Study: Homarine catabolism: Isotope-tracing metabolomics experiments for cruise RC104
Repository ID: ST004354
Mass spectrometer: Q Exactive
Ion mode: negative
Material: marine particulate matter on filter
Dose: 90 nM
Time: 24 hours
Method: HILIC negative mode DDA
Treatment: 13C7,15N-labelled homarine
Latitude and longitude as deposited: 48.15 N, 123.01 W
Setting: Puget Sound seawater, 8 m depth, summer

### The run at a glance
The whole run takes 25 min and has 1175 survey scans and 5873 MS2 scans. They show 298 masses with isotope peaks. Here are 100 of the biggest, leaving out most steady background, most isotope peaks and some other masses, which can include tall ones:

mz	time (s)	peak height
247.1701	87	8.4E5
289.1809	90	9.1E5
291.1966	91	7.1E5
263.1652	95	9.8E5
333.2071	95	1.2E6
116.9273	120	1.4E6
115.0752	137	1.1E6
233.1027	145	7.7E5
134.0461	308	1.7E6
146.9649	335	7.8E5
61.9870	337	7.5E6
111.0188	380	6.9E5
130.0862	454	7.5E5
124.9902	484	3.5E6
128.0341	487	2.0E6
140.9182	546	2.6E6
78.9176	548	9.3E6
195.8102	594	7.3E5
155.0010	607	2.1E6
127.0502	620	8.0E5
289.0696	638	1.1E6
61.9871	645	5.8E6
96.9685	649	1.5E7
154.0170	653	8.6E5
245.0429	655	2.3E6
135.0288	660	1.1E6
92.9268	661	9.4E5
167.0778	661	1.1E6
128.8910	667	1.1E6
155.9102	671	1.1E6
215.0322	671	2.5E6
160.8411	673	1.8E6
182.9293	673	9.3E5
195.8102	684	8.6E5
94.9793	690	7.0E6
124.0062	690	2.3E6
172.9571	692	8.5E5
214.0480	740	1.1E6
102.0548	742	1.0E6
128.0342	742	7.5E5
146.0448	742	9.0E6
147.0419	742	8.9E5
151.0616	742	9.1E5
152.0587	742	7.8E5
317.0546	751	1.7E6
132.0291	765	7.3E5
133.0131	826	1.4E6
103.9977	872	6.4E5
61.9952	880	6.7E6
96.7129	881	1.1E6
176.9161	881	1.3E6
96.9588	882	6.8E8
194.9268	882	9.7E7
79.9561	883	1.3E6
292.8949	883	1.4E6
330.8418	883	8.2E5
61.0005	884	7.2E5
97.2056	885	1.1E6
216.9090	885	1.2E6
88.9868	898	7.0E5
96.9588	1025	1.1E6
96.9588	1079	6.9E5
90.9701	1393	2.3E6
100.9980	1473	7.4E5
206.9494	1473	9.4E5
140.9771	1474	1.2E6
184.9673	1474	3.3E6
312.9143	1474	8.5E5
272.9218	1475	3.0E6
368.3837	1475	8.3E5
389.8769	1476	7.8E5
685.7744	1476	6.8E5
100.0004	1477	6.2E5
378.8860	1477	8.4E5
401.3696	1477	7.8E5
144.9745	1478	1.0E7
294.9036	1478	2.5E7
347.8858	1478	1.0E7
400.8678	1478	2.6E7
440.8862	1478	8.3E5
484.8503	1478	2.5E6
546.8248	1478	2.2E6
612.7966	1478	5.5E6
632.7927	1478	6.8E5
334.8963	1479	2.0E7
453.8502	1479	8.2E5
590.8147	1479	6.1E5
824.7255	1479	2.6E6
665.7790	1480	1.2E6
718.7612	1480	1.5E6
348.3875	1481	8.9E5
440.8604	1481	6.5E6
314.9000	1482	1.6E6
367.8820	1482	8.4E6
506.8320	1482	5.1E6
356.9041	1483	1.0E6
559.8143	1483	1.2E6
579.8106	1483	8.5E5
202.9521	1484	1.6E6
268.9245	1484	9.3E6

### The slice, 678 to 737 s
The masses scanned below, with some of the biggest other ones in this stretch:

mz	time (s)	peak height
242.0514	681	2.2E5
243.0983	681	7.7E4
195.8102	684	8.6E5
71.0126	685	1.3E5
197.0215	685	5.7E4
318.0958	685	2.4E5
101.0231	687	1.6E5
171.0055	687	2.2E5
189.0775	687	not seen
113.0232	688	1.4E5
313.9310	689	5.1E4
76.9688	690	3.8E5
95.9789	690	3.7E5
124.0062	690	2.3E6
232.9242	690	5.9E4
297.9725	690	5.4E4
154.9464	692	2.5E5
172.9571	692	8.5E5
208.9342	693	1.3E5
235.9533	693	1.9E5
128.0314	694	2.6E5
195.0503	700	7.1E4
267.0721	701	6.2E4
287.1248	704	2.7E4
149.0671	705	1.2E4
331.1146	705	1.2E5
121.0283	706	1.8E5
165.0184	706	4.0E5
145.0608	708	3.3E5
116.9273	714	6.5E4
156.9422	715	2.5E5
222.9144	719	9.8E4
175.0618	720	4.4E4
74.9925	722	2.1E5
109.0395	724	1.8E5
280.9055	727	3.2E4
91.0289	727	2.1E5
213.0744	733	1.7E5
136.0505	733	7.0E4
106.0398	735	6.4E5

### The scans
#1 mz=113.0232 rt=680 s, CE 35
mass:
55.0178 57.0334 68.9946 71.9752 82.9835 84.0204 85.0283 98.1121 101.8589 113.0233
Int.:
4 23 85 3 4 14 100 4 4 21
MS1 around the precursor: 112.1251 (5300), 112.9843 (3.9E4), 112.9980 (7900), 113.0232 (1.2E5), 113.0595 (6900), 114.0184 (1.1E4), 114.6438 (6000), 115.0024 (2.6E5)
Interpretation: C5H5O3-; most likely C5H6O3 as [M-H]-. No structure assigned.
Candidates for C5H6O3 [M-H]-, with the chance of each:
- 0.22 CC1=C(O)C(=O)CO1
- 0.06 2-methyloxolane-3,4-dione, CC1OCC(=O)C1=O
- 0.04 3-hydroxy-2H-pyran-5-one, O=C1C=C(O)COC1
- 0.68 none of these
Peak formulas, by exact mass:
- 57.0334 C3H5O- (loss of C2O2)
- 85.0283 C4H5O2- (loss of CO)
- 113.0233 C5H5O3- precursor

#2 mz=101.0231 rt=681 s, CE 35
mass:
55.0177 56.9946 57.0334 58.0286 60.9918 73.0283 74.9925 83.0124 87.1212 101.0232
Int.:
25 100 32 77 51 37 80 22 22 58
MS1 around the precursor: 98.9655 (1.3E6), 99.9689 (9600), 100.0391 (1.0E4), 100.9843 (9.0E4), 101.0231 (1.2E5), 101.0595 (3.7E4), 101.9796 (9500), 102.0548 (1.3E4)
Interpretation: Ion formula C4H5O3-; adduct and structure open. The spectrum may be mixed.

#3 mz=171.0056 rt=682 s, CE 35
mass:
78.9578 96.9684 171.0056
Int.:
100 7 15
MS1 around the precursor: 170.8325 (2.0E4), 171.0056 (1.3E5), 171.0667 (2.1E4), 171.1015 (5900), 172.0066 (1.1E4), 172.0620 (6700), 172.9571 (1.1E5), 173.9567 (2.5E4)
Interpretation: C3H8O6P-; most likely C3H9O6P as [M-H]-. No structure assigned.
Candidates for C3H9O6P [M-H]-, with the chance of each:
- 0.27 Glycerol 3-phosphate, O=P(O)(O)OCC(O)CO
- 0.23 Glycerol 2-phosphate, O=P(O)(O)OC(CO)CO
- 0.50 none of these
Peak formulas, by exact mass:
- 78.9578 O3P- (loss of C3H8O3)
- 96.9684 H2O4P- (loss of C3H6O2)
- 171.0056 C3H8O6P- precursor

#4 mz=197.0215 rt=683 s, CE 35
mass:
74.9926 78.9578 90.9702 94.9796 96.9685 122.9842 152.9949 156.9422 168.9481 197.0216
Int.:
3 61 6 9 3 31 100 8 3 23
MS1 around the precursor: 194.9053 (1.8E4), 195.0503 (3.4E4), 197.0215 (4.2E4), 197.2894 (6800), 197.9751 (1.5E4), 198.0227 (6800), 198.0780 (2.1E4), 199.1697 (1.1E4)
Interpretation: Ion formula C5H10O6P-; adduct and structure open. Likely class: Glycerophospholipids.
Peak formulas, by exact mass:
- 78.9578 O3P- (loss of C5H10O3)
- 122.9842 C2H4O4P- (loss of C3H6O2)
- 152.9949 C3H6O5P- (loss of C2H4O)
- 197.0216 C5H10O6P- precursor

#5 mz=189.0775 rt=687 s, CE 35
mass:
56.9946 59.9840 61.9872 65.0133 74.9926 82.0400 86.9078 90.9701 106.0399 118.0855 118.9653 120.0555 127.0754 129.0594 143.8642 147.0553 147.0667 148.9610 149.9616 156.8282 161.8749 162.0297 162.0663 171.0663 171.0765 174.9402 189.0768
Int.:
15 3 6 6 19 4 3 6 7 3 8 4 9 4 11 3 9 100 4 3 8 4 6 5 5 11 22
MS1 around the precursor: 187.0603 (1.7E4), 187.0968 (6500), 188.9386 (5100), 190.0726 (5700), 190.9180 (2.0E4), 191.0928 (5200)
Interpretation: Small ions: 127.0754 C7H11O2-, 106.0399 C5H4N3-. Formula: undetermined. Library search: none.

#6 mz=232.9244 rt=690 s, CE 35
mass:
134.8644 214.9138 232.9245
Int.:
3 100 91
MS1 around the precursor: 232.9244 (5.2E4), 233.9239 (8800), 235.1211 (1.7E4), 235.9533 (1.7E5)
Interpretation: Reads as inorganic or metal-containing ion. A better scan would help confirm this.

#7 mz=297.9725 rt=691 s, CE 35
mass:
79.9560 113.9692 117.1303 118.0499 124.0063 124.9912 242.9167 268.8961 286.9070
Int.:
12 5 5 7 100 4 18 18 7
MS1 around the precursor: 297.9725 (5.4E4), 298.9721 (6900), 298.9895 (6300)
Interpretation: Formula candidates: C7H9ClN3O4S2-, score 0.45. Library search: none.

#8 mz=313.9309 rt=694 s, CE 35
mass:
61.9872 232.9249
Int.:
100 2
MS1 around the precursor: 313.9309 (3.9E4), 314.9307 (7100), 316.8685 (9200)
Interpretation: Formula candidates: C8H6Cl2NO6S-, score 0.10. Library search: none.

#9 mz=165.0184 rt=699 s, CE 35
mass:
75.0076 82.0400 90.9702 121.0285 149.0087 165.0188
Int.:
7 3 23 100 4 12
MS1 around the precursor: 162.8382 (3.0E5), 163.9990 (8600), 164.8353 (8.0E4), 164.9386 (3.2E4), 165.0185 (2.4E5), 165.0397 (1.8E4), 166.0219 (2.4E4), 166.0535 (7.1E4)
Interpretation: Mass differences fit CO2 to 121.0285. Formula: undetermined. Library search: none.

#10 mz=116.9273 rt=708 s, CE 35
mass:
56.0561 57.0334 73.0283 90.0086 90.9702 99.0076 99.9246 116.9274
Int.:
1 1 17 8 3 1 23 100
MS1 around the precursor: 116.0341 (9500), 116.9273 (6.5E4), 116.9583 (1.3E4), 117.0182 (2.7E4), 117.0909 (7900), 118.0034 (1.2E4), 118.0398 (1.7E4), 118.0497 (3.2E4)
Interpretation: Formula: undetermined. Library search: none.

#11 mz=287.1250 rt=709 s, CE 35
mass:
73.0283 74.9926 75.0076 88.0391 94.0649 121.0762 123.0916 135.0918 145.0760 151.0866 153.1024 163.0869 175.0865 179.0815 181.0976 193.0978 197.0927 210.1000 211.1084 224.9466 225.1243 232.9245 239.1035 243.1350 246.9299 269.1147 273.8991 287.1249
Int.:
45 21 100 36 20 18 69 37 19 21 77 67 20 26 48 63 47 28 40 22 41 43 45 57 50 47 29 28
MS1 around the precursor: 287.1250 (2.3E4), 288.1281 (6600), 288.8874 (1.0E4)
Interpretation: Formula candidates: C12H19N2O6-, score 0.69. If C12H19N2O6-: assigned ions: 179.0815 C9H11N2O2-, 175.0865 C10H11N2O-, 163.0869 C9H11N2O-, 153.1024 C8H13N2O-, 151.0866 C8H11N2O-, 145.0760 C9H9N2-, 135.0918 C8H11N2-, 123.0916 C7H11N2-, 121.0762 C7H9N2-, 94.0649 C6H8N-, 88.0391 C3H6NO2-, 75.0076 C2H3O3-, 73.0283 C3H5O2-. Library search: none.

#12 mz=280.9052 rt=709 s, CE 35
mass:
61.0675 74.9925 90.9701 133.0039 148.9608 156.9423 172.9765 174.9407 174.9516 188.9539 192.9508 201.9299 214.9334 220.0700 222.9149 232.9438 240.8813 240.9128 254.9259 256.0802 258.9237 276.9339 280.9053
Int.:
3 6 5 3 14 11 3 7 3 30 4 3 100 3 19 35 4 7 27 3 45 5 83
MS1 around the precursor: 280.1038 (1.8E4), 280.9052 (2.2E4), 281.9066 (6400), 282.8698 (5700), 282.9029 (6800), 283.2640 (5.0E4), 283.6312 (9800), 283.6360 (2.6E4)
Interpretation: Reads as inorganic or metal-containing ion.

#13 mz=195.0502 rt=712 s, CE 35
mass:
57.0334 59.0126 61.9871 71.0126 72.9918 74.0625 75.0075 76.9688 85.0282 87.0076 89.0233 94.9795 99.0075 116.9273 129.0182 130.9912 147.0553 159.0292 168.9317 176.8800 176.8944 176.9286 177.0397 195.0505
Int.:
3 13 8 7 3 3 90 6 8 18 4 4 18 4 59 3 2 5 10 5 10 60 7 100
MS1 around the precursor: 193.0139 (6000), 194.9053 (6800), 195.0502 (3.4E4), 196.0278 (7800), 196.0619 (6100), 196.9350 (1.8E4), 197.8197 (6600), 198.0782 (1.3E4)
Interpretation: Ion formula C6H11O7-; adduct and structure open. Likely class: Organooxygen compounds.
Peak formulas, by exact mass:
- 59.0126 C2H3O2- (loss of C4H8O5)
- 71.0126 C3H3O2- (loss of C3H8O5)
- 75.0075 C2H3O3- (loss of C4H8O4)
- 85.0282 C4H5O2- (loss of C2H6O5)
- 87.0076 C3H3O3- (loss of C3H8O4)
- 89.0233 C3H5O3- (loss of C3H6O4)
- 99.0075 C4H3O3-
- 129.0182 C5H5O4-
- 159.0292 C6H7O5- (loss of 2 H2O)
- 177.0397 C6H9O6- (loss of H2O)
- 195.0505 C6H11O7- precursor

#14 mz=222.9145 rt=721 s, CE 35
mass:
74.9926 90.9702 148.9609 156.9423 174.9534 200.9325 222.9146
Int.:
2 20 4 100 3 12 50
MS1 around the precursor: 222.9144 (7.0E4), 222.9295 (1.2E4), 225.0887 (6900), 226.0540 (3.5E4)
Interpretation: Reads as inorganic or metal-containing ion.

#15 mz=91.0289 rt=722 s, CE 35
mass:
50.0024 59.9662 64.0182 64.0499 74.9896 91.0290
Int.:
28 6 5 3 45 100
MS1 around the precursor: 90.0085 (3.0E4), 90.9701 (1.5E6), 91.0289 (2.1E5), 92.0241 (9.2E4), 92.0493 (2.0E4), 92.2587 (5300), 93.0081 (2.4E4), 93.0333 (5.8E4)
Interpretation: Small ions: 64.0182 C4H2N-. Formula: undetermined. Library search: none. The spectrum may be mixed.

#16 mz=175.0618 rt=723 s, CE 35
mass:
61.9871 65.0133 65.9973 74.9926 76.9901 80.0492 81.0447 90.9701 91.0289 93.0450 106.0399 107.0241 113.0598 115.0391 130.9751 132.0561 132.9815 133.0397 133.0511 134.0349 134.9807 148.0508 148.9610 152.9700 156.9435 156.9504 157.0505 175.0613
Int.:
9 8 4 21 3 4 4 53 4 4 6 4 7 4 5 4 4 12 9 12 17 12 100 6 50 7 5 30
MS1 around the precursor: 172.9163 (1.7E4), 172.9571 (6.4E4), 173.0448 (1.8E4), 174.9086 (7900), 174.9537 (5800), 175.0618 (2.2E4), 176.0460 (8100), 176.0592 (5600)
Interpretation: Mass differences fit HCN to 148.0508. Small ions: 113.0598 C6H9O2-, 106.0399 C5H4N3-. Formula: undetermined. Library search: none.

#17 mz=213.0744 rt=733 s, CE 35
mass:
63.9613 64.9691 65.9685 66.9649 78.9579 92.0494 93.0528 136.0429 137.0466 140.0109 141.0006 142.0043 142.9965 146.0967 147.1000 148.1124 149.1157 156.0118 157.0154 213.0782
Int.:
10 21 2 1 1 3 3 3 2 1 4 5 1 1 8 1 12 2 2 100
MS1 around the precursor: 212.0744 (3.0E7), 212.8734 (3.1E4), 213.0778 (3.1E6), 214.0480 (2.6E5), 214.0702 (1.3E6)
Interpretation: Small ions: 92.0494 C6H6N-. Formula: undetermined. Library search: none. The spectrum may be mixed.

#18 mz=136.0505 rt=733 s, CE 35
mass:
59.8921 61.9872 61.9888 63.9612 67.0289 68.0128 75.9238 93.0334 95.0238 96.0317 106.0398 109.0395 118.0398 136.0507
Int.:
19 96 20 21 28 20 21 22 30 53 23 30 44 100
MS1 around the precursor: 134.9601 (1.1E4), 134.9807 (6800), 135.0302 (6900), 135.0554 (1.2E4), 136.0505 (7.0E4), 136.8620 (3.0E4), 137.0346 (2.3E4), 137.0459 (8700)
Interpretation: Ion formula probably C6H6N3O-.
Peak formulas, by exact mass:
- 67.0289 C3H3N2- (loss of C3H3NO)
- 68.0128 C3H2NO- (loss of C3H4N2)
- 95.0238 C4H3N2O- (loss of C2H3N)
- 96.0317 C4H4N2O-•
- 106.0398 C5H4N3- (loss of CH2O)
- 109.0395 C5H5N2O- (loss of HCN)
- 118.0398 C6H4N3- (loss of H2O)
- 136.0507 C6H6N3O- precursor

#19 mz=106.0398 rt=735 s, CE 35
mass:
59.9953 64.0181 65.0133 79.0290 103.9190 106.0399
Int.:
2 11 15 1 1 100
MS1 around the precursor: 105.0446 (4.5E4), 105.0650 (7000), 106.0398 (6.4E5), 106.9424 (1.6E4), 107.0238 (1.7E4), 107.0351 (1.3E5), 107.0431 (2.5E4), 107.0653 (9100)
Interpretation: Small ions: 79.0290 C4H3N2-, 64.0181 C4H2N-. Formula: undetermined. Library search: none.

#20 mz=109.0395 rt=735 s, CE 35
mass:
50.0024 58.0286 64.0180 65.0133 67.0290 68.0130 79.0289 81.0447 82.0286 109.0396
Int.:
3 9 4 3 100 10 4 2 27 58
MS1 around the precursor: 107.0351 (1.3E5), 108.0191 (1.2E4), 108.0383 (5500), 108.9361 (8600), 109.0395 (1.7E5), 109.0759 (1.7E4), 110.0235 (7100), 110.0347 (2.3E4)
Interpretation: Mass differences fit HCN to 82.0286, C2H2O to 67.0290. Small ions: 82.0286 C4H4NO-, 68.0130 C3H2NO-, 67.0290 C3H3N2-. Formula: undetermined. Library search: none.

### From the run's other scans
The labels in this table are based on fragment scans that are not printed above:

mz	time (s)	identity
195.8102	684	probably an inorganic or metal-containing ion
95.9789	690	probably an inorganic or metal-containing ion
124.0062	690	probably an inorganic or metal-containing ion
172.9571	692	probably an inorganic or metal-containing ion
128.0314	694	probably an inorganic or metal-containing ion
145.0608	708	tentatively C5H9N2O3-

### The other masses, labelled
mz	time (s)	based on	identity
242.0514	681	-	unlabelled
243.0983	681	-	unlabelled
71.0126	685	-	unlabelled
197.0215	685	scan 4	C5H10O6P-
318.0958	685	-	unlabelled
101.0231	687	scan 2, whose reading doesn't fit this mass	unlabelled
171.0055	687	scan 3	probably C3H9O6P [M-H]-
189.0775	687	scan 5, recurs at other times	unlabelled (perhaps background, or a peak's tail)
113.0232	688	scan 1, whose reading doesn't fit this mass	unlabelled
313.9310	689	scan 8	unlabelled
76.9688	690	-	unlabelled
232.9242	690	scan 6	probably an inorganic or metal-containing ion
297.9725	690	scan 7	unlabelled
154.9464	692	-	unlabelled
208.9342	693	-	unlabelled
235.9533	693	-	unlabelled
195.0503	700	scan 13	C6H11O7-
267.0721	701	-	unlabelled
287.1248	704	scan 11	unlabelled
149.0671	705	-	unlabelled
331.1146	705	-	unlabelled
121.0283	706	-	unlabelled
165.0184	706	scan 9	unlabelled
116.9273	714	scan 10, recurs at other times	unlabelled (perhaps background, or a peak's tail)
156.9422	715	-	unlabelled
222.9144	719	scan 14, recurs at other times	probably an inorganic or metal-containing ion (perhaps background, or a peak's tail)
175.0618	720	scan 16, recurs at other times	unlabelled (perhaps background, or a peak's tail)
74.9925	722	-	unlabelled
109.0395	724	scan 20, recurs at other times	unlabelled (perhaps background, or a peak's tail)
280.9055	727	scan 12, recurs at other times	probably an inorganic or metal-containing ion (perhaps background, or a peak's tail)
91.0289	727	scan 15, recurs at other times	unlabelled (perhaps background, or a peak's tail)
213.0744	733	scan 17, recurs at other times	unlabelled (perhaps background, or a peak's tail)
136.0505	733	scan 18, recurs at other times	tentatively C6H6N3O- (perhaps background, or a peak's tail)
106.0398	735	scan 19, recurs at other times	unlabelled (perhaps background, or a peak's tail)